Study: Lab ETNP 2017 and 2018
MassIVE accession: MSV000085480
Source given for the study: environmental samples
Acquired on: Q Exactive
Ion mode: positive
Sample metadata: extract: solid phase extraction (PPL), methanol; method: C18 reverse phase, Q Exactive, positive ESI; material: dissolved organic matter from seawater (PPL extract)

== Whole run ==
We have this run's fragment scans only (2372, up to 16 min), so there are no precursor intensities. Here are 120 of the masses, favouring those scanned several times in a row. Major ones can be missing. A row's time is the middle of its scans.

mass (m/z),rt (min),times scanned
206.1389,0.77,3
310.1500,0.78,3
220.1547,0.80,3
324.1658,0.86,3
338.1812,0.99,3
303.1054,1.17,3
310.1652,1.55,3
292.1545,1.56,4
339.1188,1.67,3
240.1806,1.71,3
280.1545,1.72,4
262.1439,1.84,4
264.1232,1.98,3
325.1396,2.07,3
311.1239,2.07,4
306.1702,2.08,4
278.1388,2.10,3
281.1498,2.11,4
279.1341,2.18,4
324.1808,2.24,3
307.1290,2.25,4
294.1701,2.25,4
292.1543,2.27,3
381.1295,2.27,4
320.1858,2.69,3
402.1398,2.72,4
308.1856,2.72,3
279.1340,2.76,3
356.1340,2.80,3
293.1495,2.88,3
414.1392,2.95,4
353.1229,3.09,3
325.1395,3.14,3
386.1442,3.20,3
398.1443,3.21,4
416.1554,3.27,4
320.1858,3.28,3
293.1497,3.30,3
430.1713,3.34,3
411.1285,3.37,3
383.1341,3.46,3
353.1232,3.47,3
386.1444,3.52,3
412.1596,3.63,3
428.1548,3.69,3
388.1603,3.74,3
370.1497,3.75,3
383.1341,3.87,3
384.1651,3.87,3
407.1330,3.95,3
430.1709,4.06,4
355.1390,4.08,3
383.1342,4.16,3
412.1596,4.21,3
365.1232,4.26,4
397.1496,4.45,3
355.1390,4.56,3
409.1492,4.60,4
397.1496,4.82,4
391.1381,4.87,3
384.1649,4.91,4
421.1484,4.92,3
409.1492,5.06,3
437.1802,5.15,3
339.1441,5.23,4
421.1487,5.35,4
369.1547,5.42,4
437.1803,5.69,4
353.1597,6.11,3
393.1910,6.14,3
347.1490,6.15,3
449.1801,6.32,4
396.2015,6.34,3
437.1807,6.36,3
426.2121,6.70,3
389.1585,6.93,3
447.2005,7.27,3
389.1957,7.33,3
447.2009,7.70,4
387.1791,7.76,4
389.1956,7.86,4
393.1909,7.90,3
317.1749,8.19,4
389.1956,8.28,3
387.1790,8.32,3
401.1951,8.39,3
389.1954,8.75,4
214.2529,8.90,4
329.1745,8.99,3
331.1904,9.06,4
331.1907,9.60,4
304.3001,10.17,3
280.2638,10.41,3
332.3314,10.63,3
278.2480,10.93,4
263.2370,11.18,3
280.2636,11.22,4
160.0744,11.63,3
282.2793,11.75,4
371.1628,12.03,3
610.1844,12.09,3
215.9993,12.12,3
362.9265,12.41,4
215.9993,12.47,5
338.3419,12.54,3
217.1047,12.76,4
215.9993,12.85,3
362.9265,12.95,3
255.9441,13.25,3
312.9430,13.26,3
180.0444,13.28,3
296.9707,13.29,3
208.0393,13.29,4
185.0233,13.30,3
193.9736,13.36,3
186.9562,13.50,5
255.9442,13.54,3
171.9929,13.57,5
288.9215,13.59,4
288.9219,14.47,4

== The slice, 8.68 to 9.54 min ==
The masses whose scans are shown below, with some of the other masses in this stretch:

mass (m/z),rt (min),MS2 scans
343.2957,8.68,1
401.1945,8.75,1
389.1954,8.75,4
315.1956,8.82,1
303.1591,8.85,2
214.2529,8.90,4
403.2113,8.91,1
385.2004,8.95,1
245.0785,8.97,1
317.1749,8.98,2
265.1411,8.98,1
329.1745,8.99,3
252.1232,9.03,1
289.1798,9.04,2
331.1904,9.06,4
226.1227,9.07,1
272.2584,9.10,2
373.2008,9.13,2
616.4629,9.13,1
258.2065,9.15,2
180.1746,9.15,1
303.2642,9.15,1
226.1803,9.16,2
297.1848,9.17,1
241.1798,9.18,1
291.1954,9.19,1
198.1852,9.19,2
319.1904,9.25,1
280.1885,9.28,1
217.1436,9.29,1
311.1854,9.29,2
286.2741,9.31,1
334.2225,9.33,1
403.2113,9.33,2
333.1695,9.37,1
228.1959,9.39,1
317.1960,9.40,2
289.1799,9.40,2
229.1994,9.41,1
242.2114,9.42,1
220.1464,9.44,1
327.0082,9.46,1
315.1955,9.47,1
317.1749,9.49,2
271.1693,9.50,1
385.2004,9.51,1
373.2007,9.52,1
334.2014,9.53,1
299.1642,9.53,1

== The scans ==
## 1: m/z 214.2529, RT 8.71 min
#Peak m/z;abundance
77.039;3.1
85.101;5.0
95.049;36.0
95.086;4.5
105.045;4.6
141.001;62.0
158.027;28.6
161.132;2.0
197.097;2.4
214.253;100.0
Best ion formula, uncertain: C14H32N+. Much of the strong signal is not assigned to this ion.

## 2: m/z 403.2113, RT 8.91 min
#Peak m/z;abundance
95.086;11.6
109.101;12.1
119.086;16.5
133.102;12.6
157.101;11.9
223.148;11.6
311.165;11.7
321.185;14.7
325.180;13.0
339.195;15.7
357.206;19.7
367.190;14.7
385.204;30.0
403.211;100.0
Composition C23H31O6+; not identified further.
Peaks:
- 403.211 C23H31O6+ (precursor)
- 367.190 C23H27O4+ (loss of 2 H2O)
- 357.206 C22H29O4+ (loss of CH2O2)
- 339.195 C22H27O3+ (loss of CH2O2 + H2O)
- 325.180 C21H25O3+ (loss of C2H6O3)
- 321.185 C22H25O2+
- 311.165 C20H23O3+ (loss of C3H8O3)
- 223.148 C17H19+ (loss of C6H12O6)
- 157.101 C12H13+
- 133.102 C10H13+
- 119.086 C9H11+
- 109.101 C8H13+
- 95.086 C7H11+

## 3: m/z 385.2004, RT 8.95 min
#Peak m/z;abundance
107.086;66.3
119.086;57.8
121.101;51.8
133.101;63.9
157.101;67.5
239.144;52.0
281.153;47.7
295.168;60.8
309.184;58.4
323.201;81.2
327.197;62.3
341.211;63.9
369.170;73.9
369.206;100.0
Best ion formula, uncertain: C23H29O5+. Possibly formed in the source.
Peaks:
- 369.170 C22H25O5+ (loss of CH4)
- 341.211 C22H29O3+ (loss of CO2)
- 327.197 C21H27O3+ (loss of C2H2O2)
- 323.201 C22H27O2+ (loss of CH2O3)
- 281.153 C19H21O2+ (loss of C4H8O3)
- 239.144 C17H19O+ (loss of C6H10O4)
- 157.101 C12H13+
- 133.101 C10H13+
- 121.101 C9H13+
- 119.086 C9H11+
- 107.086 C8H11+

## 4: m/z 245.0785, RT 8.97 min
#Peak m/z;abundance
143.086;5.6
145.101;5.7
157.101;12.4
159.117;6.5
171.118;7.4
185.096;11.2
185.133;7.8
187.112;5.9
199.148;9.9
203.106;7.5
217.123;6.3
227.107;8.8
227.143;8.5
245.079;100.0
Best ion formula, uncertain: C12H14NaO4+.

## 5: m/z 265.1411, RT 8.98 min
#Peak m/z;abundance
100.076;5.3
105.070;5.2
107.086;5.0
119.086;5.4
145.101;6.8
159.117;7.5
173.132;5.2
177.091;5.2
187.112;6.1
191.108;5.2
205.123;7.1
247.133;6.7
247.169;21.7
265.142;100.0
Best ion formula, uncertain: C13H22NaO4+.
Peaks:
- 265.142 C13H22NaO4+ (precursor)
- 205.123 C13H17O2+
- 191.108 C12H15O2+
- 187.112 C13H15O+
- 177.091 C11H13O2+
- 173.132 C13H17+
- 159.117 C12H15+
- 145.101 C11H13+
- 119.086 C9H11+
- 107.086 C8H11+ (loss of C5H11NaO4)
- 105.070 C8H9+

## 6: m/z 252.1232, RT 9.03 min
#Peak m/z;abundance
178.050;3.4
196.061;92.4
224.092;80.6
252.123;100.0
Likely CCOC(=O)c1cc(C(=O)OCC)c(C)nc1C (C13H17NO4, [M+H]+). Likely class: Pyridines and derivatives.
Possible structures for C13H17NO4 [M+H]+ (probability):
- CCOC(=O)c1cc(C(=O)OCC)c(C)nc1C: 73%
- diethyl 2-ethylpyridine-3,5-dicarboxylate, CCOC(=O)c1cnc(CC)c(C(=O)OCC)c1: 8%
- not listed: 19%
Peaks:
- 252.123 C13H18NO4+ (precursor)
- 224.092 C11H14NO4+ (loss of C2H4)
- 196.061 C9H10NO4+ (loss of C4H8)

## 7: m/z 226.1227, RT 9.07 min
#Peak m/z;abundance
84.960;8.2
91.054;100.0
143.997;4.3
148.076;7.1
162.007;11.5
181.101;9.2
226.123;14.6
Best ion formula, uncertain: C15H16NO+.
Peaks:
- 226.123 C15H16NO+ (precursor)
- 181.101 C14H13+ (loss of CH3NO)
- 148.076 C9H10NO+ (loss of C6H6)
- 91.054 C7H7+ (loss of C8H9NO)

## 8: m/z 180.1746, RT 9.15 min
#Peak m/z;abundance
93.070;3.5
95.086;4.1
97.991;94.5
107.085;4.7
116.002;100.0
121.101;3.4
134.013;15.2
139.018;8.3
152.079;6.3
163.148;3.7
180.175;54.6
Composition C12H22N+; not identified further. This scan alone may not settle the call. Much of the strong signal is not assigned to this ion.

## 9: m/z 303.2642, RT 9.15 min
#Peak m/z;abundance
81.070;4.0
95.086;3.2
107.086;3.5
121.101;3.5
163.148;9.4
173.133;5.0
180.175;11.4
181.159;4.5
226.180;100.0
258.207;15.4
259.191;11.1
Best ion formula, uncertain: C16H35N2O3+.
Peaks:
- 258.207 C14H28NO3+ (loss of C2H7N)
- 226.180 C13H24NO2+
- 163.148 C12H19+

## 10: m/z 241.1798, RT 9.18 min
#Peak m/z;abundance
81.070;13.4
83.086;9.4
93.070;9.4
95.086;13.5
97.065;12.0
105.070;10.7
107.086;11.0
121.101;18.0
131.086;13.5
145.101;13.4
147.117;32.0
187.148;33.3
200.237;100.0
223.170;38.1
Composition C14H25O3+; not identified further.
Peaks:
- 223.170 C14H23O2+ (loss of H2O)
- 187.148 C14H19+ (loss of 3 H2O)
- 147.117 C11H15+
- 145.101 C11H13+
- 131.086 C10H11+
- 121.101 C9H13+ (loss of C5H12O3)
- 107.086 C8H11+ (loss of C6H14O3)
- 105.070 C8H9+
- 97.065 C6H9O+ (loss of C8H16O2)
- 95.086 C7H11+ (loss of C7H14O3)
- 93.070 C7H9+ (loss of C7H16O3)
- 83.086 C6H11+ (loss of C8H14O3)
- 81.070 C6H9+ (loss of C8H16O3)

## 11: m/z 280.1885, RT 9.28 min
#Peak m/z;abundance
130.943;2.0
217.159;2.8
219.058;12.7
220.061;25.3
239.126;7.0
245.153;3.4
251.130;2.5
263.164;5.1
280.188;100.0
Composition C14H27NNaO3+; not identified further. This ion alone may not settle the call.

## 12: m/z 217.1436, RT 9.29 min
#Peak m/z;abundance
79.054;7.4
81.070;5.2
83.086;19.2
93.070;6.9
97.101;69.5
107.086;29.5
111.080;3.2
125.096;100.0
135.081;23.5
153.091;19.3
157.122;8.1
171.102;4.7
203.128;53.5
Likely Dimethyl azelate, COC(=O)CCCCCCCC(=O)OC (C11H20O4, [M+H]+). Likely class: Fatty Acyls.
Possible structures for C11H20O4 [M+H]+ (probability):
- Dimethyl azelate, COC(=O)CCCCCCCC(=O)OC: 71%
- 10-Methoxy-10-oxodecanoic acid, COC(=O)CCCCCCCCC(=O)O: 4%
- not listed: 25%
Peaks:
- 203.128 C10H19O4+ (loss of CH2)
- 171.102 C9H15O3+ (loss of C2H6O)
- 157.122 C9H17O2+ (*CCCCCCCC(=O)OC)
- 153.091 C9H13O2+
- 135.081 C9H11O+
- 125.096 C8H13O+ (loss of C3H8O3)
- 107.086 C8H11+
- 97.101 C7H13+ (loss of C4H8O4)
- 93.070 C7H9+
- 83.086 C6H11+ (loss of C5H10O4)
- 81.070 C6H9+ (loss of C5H12O4)
- 79.054 C6H7+

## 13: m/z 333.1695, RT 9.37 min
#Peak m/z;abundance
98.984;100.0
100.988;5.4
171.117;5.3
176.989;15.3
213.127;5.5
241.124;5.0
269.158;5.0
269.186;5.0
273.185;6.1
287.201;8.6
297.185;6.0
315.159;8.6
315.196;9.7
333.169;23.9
Composition C19H25O5+; not identified further. This scan alone may not settle the call. Much of the strong signal is not assigned to this ion.

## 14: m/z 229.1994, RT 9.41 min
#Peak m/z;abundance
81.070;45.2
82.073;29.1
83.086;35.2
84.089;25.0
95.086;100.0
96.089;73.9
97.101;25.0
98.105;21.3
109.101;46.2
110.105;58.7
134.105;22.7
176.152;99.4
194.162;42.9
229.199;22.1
Composition C13H26NO2+; not identified further. The selected precursor is its M+1 isotope peak.

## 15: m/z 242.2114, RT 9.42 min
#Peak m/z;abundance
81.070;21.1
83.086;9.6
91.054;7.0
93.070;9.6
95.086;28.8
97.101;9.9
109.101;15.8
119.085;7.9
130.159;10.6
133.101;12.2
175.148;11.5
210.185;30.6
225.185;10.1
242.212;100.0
Tentatively methyl (Z)-13-aminotridec-8-enoate, COC(=O)CCCCCCC=CCCCCN or a related isomer (C14H27NO2, [M+H]+).
Peaks:
- 242.212 C14H28NO2+ (precursor)
- 225.185 C14H25O2+ (loss of NH3)
- 210.185 C13H24NO+ (loss of CH4O)
- 175.148 C13H19+
- 133.101 C10H13+
- 130.159 C8H20N+ (loss of C6H8O2)
- 119.085 C9H11+
- 109.101 C8H13+ (loss of C6H15NO2)
- 97.101 C7H13+ (loss of C7H15NO2)
- 95.086 C7H11+ (loss of C7H17NO2)
- 93.070 C7H9+
- 91.054 C7H7+
- 83.086 C6H11+ (loss of C8H17NO2)
- 81.070 C6H9+ (loss of C8H19NO2)

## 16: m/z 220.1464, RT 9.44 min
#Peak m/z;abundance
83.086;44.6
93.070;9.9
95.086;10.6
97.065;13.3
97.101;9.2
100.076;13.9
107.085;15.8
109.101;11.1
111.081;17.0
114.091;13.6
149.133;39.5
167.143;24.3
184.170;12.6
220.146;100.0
Tentatively 11-chloroundecanamide, NC(=O)CCCCCCCCCCCl or a related isomer (C11H22ClNO, [M+H]+).
Peaks:
- 220.146 C11H23ClNO+ (precursor)
- 184.170 C11H22NO+ (loss of HCl)
- 114.091 C6H12NO+ (loss of C5H11Cl)
- 111.081 C7H11O+
- 109.101 C8H13+
- 107.085 C8H11+
- 100.076 C5H10NO+ (loss of C6H13Cl)
- 97.101 C7H13+ (loss of C4H10ClNO)
- 97.065 C6H9O+
- 95.086 C7H11+
- 93.070 C7H9+
- 83.086 C6H11+ (loss of C5H12ClNO)

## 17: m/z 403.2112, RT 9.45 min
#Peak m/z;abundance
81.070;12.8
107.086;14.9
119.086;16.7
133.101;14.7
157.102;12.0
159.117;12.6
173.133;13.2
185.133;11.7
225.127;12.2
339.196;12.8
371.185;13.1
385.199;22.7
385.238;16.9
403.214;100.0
Composition C23H31O6+; not identified further.
Peaks:
- 403.214 C23H31O6+ (precursor)
- 371.185 C22H27O5+ (loss of CH4O)
- 339.196 C22H27O3+ (loss of CH2O2 + H2O)
- 185.133 C14H17+
- 173.133 C13H17+
- 159.117 C12H15+
- 157.102 C12H13+
- 133.101 C10H13+
- 119.086 C9H11+
- 107.086 C8H11+
- 81.070 C6H9+

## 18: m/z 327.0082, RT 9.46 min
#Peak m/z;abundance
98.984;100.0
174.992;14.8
Best ion formula, uncertain: C9H19Cl3O4P+.
Possible structures for C9H18Cl3O4P [M+H]+ (probability):
- Tris(2-chloropropyl) phosphate, CC(Cl)COP(=O)(OCC(C)Cl)OCC(C)Cl: 38%
- Tris(1-chloro-2-propyl)phosphate, CC(CCl)OP(=O)(OC(C)CCl)OC(C)CCl: 17%
- bis(1-chloropropan-2-yl) 2-chloropropyl phosphate, CC(Cl)COP(=O)(OC(C)CCl)OC(C)CCl: 6%
- 1-chloropropan-2-yl bis(2-chloropropyl) phosphate, CC(Cl)COP(=O)(OCC(C)Cl)OC(C)CCl: 4%
- Tris(3-chloropropyl) phosphate, O=P(OCCCCl)(OCCCCl)OCCCCl: 4%
- not listed: 31%

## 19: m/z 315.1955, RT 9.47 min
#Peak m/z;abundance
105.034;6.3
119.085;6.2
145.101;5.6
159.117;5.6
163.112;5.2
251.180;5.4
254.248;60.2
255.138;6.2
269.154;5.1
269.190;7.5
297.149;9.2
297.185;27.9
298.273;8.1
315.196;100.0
Composition C20H27O3+; not identified further.

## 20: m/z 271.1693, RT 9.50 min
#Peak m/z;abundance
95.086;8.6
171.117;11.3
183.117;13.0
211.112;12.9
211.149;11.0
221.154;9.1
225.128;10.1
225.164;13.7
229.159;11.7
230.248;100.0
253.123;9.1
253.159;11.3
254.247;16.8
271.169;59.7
Composition C18H23O2+; not identified further.

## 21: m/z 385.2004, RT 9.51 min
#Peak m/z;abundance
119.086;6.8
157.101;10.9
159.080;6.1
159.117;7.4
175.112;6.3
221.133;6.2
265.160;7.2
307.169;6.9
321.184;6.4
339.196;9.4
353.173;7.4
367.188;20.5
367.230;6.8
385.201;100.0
Best ion formula, uncertain: C23H29O5+.
Peaks:
- 385.201 C23H29O5+ (precursor)
- 339.196 C22H27O3+ (loss of CH2O2)
- 307.169 C21H23O2+ (loss of C2H6O3)
- 221.133 C17H17+ (loss of C6H12O5)
- 175.112 C12H15O+
- 159.117 C12H15+
- 159.080 C11H11O+
- 157.101 C12H13+
- 119.086 C9H11+

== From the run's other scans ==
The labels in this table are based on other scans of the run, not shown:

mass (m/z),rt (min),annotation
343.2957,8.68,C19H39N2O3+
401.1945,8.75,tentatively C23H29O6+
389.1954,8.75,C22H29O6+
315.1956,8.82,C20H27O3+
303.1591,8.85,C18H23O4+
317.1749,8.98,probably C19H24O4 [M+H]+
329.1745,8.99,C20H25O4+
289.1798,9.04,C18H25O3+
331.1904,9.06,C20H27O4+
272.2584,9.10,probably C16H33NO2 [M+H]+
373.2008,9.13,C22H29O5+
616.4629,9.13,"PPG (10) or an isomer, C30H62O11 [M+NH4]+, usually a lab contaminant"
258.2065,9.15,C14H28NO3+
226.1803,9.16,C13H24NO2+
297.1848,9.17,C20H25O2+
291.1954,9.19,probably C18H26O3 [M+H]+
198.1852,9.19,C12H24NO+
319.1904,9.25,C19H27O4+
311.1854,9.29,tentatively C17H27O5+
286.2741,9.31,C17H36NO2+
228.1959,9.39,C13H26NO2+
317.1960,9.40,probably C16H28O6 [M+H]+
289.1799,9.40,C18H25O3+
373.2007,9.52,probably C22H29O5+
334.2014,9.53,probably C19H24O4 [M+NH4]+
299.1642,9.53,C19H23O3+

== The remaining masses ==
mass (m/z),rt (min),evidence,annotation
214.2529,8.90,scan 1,tentatively C14H32N+ (the spectrum may be mixed)
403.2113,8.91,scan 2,C23H31O6+
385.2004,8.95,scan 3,tentatively C23H29O5+
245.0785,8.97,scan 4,tentatively C12H14NaO4+
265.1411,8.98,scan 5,tentatively C13H22NaO4+
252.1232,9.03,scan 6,"likely CCOC(=O)c1cc(C(=O)OCC)c(C)nc1C, C13H17NO4 [M+H]+"
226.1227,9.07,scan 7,tentatively C15H16NO+
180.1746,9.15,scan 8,probably C12H22N+ (the spectrum may be mixed)
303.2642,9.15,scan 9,tentatively C16H35N2O3+
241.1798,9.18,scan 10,C14H25O3+
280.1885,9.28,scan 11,probably C14H27NNaO3+
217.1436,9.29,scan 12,"likely Dimethyl azelate, C11H20O4 [M+H]+"
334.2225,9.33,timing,probably [M+NH4]+ of the molecule that gives 317.1960 (C16H28O6)
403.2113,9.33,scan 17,C23H31O6+
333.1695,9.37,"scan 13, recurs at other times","probably C19H25O5+ (the spectrum may be mixed) (perhaps background, or a peak's tail)"
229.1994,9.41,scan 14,perhaps an isotope peak of C13H26NO2+
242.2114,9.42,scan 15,"tentatively methyl (Z)-13-aminotridec-8-enoate or an isomer, C14H27NO2 [M+H]+"
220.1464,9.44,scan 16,"tentatively 11-chloroundecanamide or an isomer, C11H22ClNO [M+H]+, usually a lab contaminant"
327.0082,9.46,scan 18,tentatively C9H19Cl3O4P+
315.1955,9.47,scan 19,probably C20H27O3+
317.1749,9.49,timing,probably [M+H]+ of the molecule that gives 334.2014 (C19H24O4)
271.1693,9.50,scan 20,probably C18H23O2+
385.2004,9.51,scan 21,tentatively C23H29O5+

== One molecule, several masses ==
- At 9.40 min, 2 masses probably come from one molecule, C16H28O6: 317.1960 [M+H]+ and 334.2225 [M+NH4]+.
- At 9.53 min, 2 masses probably come from one molecule, C19H24O4: 334.2014 [M+NH4]+ and 317.1749 [M+H]+.